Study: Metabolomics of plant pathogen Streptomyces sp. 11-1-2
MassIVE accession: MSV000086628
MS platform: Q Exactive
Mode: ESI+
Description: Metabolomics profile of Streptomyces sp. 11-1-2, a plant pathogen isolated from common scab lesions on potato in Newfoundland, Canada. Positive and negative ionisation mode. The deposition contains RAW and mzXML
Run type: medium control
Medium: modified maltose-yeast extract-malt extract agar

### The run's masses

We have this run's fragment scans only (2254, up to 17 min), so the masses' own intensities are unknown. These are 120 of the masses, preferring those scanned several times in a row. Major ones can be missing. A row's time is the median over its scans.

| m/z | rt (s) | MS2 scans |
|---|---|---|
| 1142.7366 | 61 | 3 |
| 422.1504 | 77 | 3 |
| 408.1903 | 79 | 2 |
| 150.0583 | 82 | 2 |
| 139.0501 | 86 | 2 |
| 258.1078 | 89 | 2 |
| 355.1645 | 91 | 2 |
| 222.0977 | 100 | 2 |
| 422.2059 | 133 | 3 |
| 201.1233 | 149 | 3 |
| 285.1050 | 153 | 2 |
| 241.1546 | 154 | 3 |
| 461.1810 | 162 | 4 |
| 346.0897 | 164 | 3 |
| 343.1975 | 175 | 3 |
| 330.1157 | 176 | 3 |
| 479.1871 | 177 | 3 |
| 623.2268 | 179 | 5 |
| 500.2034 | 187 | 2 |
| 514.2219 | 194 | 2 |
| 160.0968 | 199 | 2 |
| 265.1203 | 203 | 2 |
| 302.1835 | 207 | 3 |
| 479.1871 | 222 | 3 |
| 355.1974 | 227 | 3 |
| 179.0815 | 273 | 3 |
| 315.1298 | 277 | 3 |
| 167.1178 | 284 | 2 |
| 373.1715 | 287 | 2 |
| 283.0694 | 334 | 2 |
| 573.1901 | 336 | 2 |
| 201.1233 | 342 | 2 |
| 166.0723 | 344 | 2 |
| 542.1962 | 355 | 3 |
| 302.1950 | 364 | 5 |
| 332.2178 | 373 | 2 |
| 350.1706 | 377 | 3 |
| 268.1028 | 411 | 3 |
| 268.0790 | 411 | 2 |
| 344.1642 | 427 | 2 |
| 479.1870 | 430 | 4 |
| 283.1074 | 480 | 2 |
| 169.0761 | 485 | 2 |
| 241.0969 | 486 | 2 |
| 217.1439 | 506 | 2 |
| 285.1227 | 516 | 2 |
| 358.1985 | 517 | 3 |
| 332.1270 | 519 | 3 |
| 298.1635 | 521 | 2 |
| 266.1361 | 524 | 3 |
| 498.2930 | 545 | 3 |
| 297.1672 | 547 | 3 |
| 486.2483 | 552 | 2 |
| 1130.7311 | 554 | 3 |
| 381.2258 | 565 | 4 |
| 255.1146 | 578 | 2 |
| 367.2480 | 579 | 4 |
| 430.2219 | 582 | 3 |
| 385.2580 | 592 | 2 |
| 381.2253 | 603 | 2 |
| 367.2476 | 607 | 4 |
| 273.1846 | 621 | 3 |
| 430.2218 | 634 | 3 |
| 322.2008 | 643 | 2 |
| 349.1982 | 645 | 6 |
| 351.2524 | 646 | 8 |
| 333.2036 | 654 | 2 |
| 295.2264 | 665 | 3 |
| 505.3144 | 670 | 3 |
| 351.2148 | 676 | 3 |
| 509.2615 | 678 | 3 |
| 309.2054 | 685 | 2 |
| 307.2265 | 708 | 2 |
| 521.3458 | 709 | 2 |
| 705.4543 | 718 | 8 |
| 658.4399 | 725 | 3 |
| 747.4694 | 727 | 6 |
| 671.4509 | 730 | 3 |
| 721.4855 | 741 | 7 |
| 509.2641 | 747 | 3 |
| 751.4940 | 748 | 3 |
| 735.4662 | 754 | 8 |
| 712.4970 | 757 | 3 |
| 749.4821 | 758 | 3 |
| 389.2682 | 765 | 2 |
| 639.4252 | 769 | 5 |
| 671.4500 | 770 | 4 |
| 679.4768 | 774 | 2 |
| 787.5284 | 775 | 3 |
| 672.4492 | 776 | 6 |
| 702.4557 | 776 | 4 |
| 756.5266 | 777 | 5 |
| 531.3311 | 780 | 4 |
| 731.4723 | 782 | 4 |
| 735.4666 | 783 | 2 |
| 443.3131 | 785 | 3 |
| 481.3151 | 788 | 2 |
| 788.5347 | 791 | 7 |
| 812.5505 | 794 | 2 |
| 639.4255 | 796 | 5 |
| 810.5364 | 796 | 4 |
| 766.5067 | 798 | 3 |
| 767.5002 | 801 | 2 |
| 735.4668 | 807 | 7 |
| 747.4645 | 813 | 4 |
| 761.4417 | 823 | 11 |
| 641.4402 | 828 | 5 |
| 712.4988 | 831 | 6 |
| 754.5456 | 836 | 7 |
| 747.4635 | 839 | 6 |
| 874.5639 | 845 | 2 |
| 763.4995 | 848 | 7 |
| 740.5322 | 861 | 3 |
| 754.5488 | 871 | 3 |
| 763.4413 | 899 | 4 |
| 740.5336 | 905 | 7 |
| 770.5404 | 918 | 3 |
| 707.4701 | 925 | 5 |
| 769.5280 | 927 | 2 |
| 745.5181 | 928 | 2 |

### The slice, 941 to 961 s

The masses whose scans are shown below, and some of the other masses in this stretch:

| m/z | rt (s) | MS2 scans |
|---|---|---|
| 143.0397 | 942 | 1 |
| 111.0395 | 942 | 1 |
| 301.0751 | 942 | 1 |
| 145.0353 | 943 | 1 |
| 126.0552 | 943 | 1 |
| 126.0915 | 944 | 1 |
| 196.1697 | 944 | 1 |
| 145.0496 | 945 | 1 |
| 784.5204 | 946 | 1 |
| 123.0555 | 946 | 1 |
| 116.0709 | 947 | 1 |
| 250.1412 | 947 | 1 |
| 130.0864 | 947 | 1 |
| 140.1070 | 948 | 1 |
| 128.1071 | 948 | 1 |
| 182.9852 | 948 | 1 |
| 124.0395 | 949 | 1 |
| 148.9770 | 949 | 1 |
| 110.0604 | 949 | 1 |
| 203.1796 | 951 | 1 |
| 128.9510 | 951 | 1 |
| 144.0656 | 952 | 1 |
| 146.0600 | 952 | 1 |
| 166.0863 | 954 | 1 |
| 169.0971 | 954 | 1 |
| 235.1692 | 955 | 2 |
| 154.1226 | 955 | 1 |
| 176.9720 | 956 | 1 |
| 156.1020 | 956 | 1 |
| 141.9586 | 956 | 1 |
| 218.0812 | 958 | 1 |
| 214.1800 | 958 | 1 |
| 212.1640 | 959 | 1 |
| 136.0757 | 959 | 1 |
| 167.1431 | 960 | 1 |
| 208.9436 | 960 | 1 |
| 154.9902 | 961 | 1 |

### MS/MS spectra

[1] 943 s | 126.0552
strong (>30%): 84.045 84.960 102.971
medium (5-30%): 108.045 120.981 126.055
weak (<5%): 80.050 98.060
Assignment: Ion C6H8NO2+, likely [M+H]+ of C6H7NO2; structure open. Some main peaks are unassigned, so the spectrum may be mixed.

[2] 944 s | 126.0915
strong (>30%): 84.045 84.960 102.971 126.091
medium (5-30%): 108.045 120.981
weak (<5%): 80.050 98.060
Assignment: The ion is C7H12NO+. This scan alone may not settle the call. Some main peaks are unassigned, so the spectrum may be mixed.

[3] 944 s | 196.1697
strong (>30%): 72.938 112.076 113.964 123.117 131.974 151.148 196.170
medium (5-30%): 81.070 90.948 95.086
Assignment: Best ion formula, uncertain: C12H22NO+. (p = 0.89).
Fragment ions: 81.070: C6H9+ | 95.086: C7H11+ | 112.076: C6H10NO+ | 123.117: C9H15+ | 151.148: C11H19+ | 196.170: C12H22NO+ precursor

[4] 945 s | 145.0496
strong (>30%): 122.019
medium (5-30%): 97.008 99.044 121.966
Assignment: The ion is C6H9O4+. Some main peaks are unassigned, so the spectrum may be mixed.

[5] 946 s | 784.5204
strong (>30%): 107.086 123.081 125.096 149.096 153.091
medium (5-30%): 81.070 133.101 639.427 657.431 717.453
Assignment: [M+NH4]+ of C42H70O12; a weak lead is COC1CC(CC2CCC(C)C(C(C)C(=O)O)O2)OC2(OC(C)(C3CCC(C)(C4OC(C5OC(O)(COC(C)=O)C(C)CC5C)CC4C)O3)CC2C)C1C or something close to it. (p = 0.52).
Structure candidates for C42H70O12 [M+NH4]+, most likely first: COC1CC(CC2CCC(C)C(C(C)C(=O)O)O2)OC2(OC(C)(C3CCC(C)(C4OC(C5OC(O)(COC(C)=O)C(C)CC5C)CC4C)O3)CC2C)C1C: 0.22 | something else: 0.78
Fragment ions: 81.070: C6H9+ | 107.086: C8H11+ | 123.081: C8H11O+ | 125.096: C8H13O+ | 133.101: C10H13+ | 149.096: C10H13O+ | 153.091: C9H13O2+ | 639.427: C39H59O7+

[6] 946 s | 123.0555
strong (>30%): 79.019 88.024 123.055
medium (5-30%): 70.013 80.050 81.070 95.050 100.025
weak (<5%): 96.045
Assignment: Ion C6H7N2O+, likely [M+H]+ of C6H6N2O; structure open. (p = 0.92). Likely class: Pyridines and derivatives.
Structure candidates for C6H6N2O [M+H]+, most likely first: Nicotinamide, NC(=O)c1cccnc1: 0.40 | something else: 0.60
Fragment ions: 79.019: C5H3O+ | 80.050: C5H6N+ | 123.055: C6H7N2O+ precursor

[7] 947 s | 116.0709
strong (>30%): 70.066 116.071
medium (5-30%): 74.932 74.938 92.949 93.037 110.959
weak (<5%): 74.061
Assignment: [M+H]+ of C5H9NO2; probably Proline, O=C(O)C1CCCN1 or a near isomer. (p = 0.86). Likely class: Carboxylic acids and derivatives.
Structure candidates for C5H9NO2 [M+H]+, most likely first: Proline, O=C(O)C1CCCN1: 0.48 | something else: 0.52
Fragment ions: 70.066: C4H8N+ | 74.061: C3H8NO+ | 116.071: C5H10NO2+ precursor

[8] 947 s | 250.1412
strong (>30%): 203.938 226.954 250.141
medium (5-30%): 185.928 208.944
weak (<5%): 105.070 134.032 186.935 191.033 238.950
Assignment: Likely inorganic or metal-containing ion. (p = 0.80)

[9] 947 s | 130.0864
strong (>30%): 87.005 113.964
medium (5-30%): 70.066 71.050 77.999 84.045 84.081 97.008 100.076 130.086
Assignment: Ion C6H12NO2+, likely [M+H]+ of C6H11NO2; structure open. Some main peaks are unassigned, so the spectrum may be mixed.

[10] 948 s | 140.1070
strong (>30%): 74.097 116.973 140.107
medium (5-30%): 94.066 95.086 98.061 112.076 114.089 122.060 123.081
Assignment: The ion is C8H14NO+.

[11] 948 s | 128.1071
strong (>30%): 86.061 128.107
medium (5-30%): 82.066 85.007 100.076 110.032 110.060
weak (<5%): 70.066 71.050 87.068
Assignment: The ion is C7H14NO+. (p = 0.95).
Fragment ions: 71.050: C4H7O+ | 82.066: C5H8N+ | 86.061: C4H8NO+ | 100.076: C5H10NO+ | 128.107: C7H14NO+ precursor

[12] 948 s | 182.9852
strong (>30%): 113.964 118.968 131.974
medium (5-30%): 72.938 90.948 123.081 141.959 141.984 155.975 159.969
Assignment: Likely inorganic or metal-containing ion. (p = 0.80)

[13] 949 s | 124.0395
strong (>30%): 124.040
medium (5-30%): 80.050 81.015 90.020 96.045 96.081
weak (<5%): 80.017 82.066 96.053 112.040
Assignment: Ion C6H6NO2+, likely [M+H]+ of C6H5NO2; structure open.

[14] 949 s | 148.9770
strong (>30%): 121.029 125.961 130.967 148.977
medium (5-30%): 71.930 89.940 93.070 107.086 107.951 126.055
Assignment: Likely iron adduct ion: FeC2H7NO3+. (p = 0.97)

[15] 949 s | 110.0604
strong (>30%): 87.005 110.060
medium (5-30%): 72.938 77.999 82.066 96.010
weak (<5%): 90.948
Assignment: Best ion formula, uncertain: C6H8NO+. Some main peaks are unassigned, so the spectrum may be mixed.

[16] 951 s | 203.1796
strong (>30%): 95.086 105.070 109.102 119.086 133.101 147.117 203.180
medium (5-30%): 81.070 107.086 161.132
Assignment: The ion is best explained as C15H23+.
Fragment ions: 81.070: C6H9+ | 95.086: C7H11+ | 105.070: C8H9+ | 107.086: C8H11+ | 109.102: C8H13+ | 119.086: C9H11+ | 133.101: C10H13+ | 147.117: C11H15+ | 161.132: C12H17+ | 203.180: C15H23+ precursor

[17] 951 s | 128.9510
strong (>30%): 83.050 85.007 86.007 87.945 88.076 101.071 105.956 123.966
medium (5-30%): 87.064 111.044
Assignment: Formula: undetermined. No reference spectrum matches.

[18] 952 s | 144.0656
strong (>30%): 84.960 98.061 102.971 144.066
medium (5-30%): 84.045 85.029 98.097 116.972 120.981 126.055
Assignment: The ion is C6H10NO3+. Another ion of the same compound would help confirm this.

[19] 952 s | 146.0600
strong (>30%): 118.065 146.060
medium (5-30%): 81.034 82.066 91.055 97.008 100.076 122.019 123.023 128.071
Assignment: The ion is C9H8NO+. (p = 1.00). Likely class: Indoles and derivatives.
Fragment ions: 81.034: C5H5O+ | 91.055: C7H7+ | 118.065: C8H8N+ | 146.060: C9H8NO+ precursor

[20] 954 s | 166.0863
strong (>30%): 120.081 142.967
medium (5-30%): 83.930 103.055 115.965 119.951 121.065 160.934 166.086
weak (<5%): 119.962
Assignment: [M+H]+ of C9H11NO2, probably Phenylalanine, NC(Cc1ccccc1)C(=O)O.

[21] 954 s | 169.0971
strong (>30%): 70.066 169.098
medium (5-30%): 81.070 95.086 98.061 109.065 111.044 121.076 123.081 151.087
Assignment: Ion C8H13N2O2+, likely [M+H]+ of C8H12N2O2; structure open. (p = 0.80).
Structure candidates for C8H12N2O2 [M+H]+, most likely first: Cyclo(-Ala-Pro), CC1N=C(O)C2CCCN2C1=O: 0.26 | N-prop-2-enoylpyrrolidine-2-carboxamide, C=CC(=O)NC(=O)C1CCCN1: 0.05 | something else: 0.69
Fragment ions: 70.066: C4H8N+ | 81.070: C6H9+ | 95.086: C7H11+ | 98.061: C5H8NO+ | 109.065: C7H9O+ | 111.044: C6H7O2+ | 121.076: C7H9N2+ | 151.087: C8H11N2O+ | 169.098: C8H13N2O2+ precursor

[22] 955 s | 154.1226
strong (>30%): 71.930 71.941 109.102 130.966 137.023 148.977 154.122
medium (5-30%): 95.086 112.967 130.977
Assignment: Best ion formula, uncertain: C9H16NO+. Some main peaks are unassigned, so the spectrum may be mixed.

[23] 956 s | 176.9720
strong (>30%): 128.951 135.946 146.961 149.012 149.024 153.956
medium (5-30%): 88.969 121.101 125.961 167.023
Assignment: Likely iron adduct ion: FeC4H6N2ONa+. (p = 0.93)

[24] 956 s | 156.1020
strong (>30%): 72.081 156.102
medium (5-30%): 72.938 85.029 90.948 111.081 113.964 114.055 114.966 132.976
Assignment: The ion is C8H14NO2+. (p = 0.98).
Fragment ions: 72.081: C4H10N+ | 85.029: C4H5O2+ | 111.081: C7H11O+ | 114.055: C5H8NO2+ | 156.102: C8H14NO2+ precursor

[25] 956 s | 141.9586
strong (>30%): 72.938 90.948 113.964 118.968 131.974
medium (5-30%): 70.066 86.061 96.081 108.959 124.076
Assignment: Likely chromium adduct ion: CrC2H4NO3+. (p = 0.67)

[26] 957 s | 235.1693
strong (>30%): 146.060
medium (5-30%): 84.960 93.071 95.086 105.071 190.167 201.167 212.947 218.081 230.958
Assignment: Best ion formula, uncertain: C15H23O2+. Some main peaks are unassigned, so the spectrum may be mixed.

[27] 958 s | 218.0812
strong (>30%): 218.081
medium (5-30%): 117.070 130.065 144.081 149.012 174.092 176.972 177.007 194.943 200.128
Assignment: Best ion formula, uncertain: C12H12NO3+.

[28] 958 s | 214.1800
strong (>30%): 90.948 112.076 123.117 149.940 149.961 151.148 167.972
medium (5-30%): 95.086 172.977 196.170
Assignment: Ion C12H24NO2+, likely [M+H]+ of C12H23NO2; structure open. (p = 0.81).
Fragment ions: 95.086: C7H11+ | 112.076: C6H10NO+ | 123.117: C9H15+ | 151.148: C11H19+ | 196.170: C12H22NO+

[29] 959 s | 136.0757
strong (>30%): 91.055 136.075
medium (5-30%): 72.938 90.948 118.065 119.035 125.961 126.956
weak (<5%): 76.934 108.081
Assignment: The ion is C8H10NO+. (p = 1.00).
Fragment ions: 91.055: C7H7+ | 118.065: C8H8N+ | 136.075: C8H10NO+ precursor

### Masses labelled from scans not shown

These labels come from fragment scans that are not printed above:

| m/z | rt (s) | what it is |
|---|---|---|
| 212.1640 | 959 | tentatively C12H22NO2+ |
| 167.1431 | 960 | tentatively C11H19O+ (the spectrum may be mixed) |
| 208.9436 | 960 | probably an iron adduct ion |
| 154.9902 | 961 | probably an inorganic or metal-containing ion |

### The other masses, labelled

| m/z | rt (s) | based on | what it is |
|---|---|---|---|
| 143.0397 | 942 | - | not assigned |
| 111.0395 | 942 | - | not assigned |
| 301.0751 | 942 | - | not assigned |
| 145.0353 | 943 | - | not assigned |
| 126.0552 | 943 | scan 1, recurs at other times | probably C6H7NO2 [M+H]+ (the spectrum may be mixed) (perhaps background, or a peak's tail) |
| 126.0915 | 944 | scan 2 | probably C7H12NO+ (the spectrum may be mixed) |
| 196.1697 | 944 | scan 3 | tentatively C12H22NO+ |
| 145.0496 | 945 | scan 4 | probably C6H9O4+ (the spectrum may be mixed) |
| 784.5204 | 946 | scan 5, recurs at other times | tentatively COC1CC(CC2CCC(C)C(C(C)C(=O)O)O2)OC2(OC(C)(C3CCC(C)(C4OC(C5OC(O)(COC(C)=O)C(C)CC5C)CC4C)O3)CC2C)C1C or an isomer, C42H70O12 [M+NH4]+ (perhaps background, or a peak's tail) |
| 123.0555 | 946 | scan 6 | probably C6H6N2O [M+H]+ |
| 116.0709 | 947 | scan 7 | likely Proline or an isomer, C5H9NO2 [M+H]+ |
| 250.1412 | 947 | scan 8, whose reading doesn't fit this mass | not assigned |
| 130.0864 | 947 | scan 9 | probably C6H11NO2 [M+H]+ (the spectrum may be mixed) |
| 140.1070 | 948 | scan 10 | probably C8H14NO+ |
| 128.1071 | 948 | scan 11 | C7H14NO+ |
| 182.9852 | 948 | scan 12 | probably an inorganic or metal-containing ion |
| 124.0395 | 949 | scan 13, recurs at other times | probably C6H5NO2 [M+H]+ (perhaps background, or a peak's tail) |
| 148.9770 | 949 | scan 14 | probably an iron adduct ion |
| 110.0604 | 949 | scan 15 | tentatively C6H8NO+ (the spectrum may be mixed) |
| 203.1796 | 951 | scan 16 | C15H23+ |
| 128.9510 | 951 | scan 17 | not assigned |
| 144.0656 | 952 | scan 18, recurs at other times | probably C6H10NO3+ (perhaps background, or a peak's tail) |
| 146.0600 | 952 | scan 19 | C9H8NO+ |
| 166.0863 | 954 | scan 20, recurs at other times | likely Phenylalanine, C9H11NO2 [M+H]+ (perhaps background, or a peak's tail) |
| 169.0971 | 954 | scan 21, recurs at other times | probably C8H12N2O2 [M+H]+ (perhaps background, or a peak's tail) |
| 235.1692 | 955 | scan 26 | tentatively C15H23O2+ (the spectrum may be mixed) |
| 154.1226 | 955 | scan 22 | tentatively C9H16NO+ (the spectrum may be mixed) |
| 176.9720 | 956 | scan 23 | probably an iron adduct ion |
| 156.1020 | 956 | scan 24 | C8H14NO2+ |
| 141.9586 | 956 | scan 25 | probably a chromium adduct ion |
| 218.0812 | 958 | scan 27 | tentatively C12H12NO3+ |
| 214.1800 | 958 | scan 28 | probably C12H23NO2 [M+H]+ |
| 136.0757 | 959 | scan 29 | C8H10NO+ |